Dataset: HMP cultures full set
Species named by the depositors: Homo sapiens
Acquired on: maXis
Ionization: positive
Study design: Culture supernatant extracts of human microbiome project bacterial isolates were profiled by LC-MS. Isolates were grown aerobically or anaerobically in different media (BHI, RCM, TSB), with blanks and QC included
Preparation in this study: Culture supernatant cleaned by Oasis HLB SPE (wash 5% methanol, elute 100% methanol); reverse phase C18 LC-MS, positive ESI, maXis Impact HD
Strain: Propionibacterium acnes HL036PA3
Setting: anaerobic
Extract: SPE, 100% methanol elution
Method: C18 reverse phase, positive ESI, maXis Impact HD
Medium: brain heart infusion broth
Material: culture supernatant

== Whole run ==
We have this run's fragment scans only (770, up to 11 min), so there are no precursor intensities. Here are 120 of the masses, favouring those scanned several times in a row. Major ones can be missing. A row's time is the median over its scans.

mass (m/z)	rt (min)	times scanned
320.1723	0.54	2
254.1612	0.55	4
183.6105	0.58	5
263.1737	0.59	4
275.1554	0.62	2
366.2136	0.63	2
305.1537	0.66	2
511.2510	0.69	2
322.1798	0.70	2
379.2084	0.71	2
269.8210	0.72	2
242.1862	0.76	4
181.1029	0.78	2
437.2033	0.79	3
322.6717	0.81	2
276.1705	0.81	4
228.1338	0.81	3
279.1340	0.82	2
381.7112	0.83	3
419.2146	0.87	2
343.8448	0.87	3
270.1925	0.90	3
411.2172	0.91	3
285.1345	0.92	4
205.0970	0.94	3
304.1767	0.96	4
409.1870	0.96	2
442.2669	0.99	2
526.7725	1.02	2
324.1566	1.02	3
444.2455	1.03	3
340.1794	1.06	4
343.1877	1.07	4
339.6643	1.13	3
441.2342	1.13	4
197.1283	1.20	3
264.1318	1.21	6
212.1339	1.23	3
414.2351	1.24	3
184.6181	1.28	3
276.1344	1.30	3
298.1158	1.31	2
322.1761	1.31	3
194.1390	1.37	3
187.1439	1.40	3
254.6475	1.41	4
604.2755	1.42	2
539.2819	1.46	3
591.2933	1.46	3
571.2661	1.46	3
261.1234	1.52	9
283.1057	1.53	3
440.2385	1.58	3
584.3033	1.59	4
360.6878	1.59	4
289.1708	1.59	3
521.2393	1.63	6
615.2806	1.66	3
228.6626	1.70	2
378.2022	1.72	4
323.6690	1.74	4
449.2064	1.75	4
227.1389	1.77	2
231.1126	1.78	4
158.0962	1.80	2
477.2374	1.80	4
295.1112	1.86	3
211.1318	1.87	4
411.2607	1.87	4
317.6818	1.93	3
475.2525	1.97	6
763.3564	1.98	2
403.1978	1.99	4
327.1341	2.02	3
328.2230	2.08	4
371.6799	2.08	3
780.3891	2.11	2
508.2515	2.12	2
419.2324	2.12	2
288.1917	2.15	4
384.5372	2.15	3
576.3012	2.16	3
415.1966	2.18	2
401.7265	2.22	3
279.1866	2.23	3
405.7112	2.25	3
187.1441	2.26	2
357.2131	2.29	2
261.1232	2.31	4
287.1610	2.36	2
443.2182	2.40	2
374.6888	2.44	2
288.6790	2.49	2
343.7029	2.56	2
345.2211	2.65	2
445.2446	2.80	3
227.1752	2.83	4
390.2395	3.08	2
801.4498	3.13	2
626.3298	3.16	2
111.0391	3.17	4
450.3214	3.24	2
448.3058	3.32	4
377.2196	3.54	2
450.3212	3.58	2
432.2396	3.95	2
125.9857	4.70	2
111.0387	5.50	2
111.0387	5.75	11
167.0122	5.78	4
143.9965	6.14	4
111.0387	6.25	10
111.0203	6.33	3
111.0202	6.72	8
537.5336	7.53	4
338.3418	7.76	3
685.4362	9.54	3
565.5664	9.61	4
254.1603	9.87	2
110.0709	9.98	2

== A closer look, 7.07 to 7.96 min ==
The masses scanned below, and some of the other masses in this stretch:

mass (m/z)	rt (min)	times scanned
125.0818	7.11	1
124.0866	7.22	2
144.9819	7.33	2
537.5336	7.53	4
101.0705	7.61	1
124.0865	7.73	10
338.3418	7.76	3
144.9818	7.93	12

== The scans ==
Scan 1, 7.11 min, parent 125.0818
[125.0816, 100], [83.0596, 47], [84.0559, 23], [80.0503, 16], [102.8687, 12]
Composition C5H9N4+; not identified further.
Annotated peaks: 125.0816: precursor; 84.0559: C3H6N3+ (loss of C2H3N); 83.0596: C4H7N2+ (loss of CH2N2)

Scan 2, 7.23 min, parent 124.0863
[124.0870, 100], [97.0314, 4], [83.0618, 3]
Composition C6H10N3+; not identified further. This scan alone may not settle the call.

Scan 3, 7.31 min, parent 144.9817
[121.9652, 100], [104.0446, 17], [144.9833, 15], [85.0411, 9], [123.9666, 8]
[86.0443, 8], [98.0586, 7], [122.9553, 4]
Reads as inorganic or metal-containing ion. This scan alone may not settle the call.

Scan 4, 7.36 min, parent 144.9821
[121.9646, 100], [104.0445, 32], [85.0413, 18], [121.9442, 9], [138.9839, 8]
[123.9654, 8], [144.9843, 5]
Reads as inorganic or metal-containing ion.

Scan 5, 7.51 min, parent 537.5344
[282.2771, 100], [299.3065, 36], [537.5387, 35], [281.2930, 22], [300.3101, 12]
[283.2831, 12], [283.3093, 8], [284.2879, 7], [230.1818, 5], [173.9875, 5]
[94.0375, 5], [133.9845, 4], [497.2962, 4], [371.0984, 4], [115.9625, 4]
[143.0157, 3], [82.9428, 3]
Tentatively N-[2-(hexadecanoylamino)ethyl]hexadecanamide, CCCCCCCCCCCCCCCC(=O)NCCNC(=O)CCCCCCCCCCCCCCC or a related isomer (C34H68N2O2, [M+H]+). This scan alone may not settle the call.
Annotated peaks: 537.5387: precursor; 299.3065: C18H39N2O+; 283.3093: C18H39N2+; 282.2771: C18H36NO+; 281.2930: C18H37N2+

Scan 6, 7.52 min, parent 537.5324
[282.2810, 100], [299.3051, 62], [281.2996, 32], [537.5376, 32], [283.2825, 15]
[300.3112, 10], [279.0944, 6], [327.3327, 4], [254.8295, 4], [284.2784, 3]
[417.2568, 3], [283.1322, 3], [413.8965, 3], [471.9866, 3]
Composition C34H69N2O2+; not identified further. This scan alone may not settle the call.

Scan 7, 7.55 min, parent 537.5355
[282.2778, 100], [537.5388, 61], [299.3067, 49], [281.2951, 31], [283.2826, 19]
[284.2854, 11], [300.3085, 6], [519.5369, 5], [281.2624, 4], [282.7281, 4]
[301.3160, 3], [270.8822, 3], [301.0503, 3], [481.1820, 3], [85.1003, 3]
Ranked ion formulas (unconfirmed): C34H69N2O2+ 0.43. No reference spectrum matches.

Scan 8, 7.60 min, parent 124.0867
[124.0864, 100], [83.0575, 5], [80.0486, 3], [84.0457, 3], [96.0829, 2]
Best ion formula, uncertain: C6H10N3+.

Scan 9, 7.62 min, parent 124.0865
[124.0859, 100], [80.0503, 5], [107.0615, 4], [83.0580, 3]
Composition C6H10N3+; not identified further. This scan alone may not settle the call.

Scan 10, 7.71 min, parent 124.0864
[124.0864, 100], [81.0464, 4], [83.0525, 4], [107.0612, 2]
Likely formula C6H9N3 ([M+H]+, ion C6H10N3+).

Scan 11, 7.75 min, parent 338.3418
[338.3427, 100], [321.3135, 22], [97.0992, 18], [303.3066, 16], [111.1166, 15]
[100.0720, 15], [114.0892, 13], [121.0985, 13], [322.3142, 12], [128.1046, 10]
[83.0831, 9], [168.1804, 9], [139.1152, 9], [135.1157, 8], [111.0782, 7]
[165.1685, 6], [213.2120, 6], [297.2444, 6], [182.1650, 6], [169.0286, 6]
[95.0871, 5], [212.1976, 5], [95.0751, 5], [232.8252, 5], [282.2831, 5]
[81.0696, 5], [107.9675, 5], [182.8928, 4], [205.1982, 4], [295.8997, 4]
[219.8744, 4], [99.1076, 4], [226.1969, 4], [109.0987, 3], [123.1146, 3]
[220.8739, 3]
Composition C22H44NO+; not identified further.

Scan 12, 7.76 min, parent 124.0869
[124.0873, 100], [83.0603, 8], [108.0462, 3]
Composition C6H10N3+; not identified further. This scan alone may not settle the call.
Annotated peaks: 124.0873: precursor; 83.0603: C4H7N2+ (loss of C2H3N)

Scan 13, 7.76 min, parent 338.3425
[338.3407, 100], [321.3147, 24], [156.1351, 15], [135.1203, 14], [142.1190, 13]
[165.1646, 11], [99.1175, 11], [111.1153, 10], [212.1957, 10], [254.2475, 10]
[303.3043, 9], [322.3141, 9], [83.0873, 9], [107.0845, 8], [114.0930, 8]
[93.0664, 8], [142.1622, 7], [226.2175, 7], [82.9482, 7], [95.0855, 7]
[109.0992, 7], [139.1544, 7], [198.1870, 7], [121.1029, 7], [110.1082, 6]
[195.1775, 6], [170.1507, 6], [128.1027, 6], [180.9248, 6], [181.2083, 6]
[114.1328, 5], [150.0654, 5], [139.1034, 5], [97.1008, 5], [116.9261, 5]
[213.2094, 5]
Tentatively the lipid FA 22:1 amide (C22H43NO, [M+H]+).

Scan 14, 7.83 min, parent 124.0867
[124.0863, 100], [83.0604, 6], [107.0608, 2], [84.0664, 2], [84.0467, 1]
Composition C6H10N3+; not identified further.
Annotated peaks: 124.0863: precursor; 107.0608: C6H7N2+ (loss of NH3); 83.0604: C4H7N2+ (loss of C2H3N)

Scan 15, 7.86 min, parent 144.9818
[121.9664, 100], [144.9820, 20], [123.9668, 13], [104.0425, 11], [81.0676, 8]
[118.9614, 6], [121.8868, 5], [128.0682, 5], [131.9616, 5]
Reads as inorganic or metal-containing ion.

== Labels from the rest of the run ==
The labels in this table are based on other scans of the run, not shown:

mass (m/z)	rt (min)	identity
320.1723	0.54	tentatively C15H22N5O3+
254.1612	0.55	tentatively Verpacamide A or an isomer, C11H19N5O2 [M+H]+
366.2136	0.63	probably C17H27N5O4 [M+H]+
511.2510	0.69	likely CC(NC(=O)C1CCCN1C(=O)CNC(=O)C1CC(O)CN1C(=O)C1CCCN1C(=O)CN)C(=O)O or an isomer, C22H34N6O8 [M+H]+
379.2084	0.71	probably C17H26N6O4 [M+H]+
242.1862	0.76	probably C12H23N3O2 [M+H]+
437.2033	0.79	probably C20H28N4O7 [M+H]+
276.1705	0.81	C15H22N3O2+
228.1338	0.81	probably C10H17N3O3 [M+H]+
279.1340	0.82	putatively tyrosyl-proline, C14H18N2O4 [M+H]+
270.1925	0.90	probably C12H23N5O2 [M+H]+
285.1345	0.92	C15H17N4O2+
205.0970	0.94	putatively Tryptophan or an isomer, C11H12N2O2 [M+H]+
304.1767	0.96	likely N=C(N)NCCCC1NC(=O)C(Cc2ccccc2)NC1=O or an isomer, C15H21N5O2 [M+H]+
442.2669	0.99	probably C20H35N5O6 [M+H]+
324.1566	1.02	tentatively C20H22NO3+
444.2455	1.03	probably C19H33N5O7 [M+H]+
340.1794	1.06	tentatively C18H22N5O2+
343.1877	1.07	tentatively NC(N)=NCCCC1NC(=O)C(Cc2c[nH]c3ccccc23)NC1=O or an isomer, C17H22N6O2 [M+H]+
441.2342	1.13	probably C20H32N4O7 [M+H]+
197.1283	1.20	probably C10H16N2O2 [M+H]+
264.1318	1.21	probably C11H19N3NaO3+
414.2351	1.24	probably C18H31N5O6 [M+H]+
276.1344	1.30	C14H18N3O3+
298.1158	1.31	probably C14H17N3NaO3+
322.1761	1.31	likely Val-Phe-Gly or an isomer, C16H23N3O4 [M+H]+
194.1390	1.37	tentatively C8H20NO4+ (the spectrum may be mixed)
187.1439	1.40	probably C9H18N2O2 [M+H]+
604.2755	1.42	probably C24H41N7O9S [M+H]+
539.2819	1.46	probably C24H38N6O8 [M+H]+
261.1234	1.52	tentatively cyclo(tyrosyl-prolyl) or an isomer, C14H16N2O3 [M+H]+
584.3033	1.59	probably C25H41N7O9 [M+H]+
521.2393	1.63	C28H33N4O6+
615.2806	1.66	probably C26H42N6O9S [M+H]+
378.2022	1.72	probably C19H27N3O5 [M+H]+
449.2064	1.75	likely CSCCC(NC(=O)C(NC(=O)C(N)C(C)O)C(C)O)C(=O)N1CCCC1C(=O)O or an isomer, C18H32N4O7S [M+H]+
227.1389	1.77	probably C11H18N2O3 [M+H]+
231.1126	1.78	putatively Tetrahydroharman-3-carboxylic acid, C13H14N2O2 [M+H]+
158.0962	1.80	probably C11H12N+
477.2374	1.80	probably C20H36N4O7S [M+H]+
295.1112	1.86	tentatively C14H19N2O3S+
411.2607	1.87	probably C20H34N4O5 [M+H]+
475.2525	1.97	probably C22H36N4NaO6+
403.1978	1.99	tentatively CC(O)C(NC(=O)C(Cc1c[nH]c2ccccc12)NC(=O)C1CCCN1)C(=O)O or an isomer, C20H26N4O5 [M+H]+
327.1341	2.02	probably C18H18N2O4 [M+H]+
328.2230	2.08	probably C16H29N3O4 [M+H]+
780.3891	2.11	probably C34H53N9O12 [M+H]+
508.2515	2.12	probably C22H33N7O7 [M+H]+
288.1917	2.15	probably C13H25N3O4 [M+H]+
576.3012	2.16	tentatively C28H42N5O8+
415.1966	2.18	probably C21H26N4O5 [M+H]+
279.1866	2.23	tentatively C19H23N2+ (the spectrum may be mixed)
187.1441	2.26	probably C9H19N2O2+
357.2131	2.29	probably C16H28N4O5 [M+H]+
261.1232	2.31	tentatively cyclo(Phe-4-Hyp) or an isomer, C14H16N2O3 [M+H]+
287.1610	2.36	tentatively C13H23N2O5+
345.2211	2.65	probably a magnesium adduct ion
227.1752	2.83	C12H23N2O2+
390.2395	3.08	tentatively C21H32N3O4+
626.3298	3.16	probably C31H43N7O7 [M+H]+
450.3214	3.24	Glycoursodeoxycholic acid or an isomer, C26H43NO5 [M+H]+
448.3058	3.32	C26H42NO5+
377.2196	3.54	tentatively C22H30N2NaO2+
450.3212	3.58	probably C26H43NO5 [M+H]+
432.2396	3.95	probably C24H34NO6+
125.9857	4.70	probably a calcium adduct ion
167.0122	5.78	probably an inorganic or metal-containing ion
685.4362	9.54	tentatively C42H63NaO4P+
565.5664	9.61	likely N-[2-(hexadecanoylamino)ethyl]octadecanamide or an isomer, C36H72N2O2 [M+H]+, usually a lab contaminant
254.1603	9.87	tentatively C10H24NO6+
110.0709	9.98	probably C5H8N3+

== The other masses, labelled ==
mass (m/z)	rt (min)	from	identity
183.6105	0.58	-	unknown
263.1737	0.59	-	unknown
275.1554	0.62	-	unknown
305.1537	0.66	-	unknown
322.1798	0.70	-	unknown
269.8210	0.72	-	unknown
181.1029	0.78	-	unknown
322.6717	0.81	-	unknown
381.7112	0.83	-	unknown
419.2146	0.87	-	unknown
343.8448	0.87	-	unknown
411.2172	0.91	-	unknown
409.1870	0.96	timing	probably [2M+H]+ of the molecule that gives 205.0970 (putatively Tryptophan or an isomer)
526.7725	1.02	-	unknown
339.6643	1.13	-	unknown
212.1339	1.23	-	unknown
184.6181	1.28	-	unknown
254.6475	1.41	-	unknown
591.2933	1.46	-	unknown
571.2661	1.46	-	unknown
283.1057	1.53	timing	probably [M+Na]+ of the molecule that gives 261.1234 (tentatively cyclo(tyrosyl-prolyl) or an isomer)
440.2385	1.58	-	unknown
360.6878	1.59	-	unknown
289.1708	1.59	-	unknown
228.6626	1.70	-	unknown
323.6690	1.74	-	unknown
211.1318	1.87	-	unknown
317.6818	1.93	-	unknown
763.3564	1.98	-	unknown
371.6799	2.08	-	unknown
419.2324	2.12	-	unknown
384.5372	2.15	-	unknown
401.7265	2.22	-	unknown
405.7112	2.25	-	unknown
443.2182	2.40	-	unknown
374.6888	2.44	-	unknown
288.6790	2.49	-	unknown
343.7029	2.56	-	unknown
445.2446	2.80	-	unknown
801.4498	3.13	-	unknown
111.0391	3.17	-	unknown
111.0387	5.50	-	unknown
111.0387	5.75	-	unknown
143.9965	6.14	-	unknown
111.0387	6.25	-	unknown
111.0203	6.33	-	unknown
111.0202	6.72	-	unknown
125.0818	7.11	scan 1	C5H9N4+
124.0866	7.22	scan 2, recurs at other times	probably C6H10N3+ (perhaps background, or a peak's tail)
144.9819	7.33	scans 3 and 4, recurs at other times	probably an inorganic or metal-containing ion (perhaps background, or a peak's tail)
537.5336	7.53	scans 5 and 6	tentatively N-[2-(hexadecanoylamino)ethyl]hexadecanamide or an isomer, C34H68N2O2 [M+H]+, usually a lab contaminant
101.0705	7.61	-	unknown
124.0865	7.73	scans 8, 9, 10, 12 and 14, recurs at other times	probably C6H9N3 [M+H]+ (perhaps background, or a peak's tail)
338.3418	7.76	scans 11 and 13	tentatively FA 22:1 amide, C22H43NO [M+H]+, usually a lab contaminant
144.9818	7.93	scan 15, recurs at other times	probably an inorganic or metal-containing ion (perhaps background, or a peak's tail)

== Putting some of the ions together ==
- At 0.94 min, 2 masses probably come from one molecule, putatively Tryptophan or an isomer (C11H12N2O2): 205.0970 [M+H]+ and 409.1870 [2M+H]+.
- At 1.52 min, 2 masses probably come from one molecule, tentatively cyclo(tyrosyl-prolyl) or an isomer (C14H16N2O3): 261.1234 [M+H]+ and 283.1057 [M+Na]+.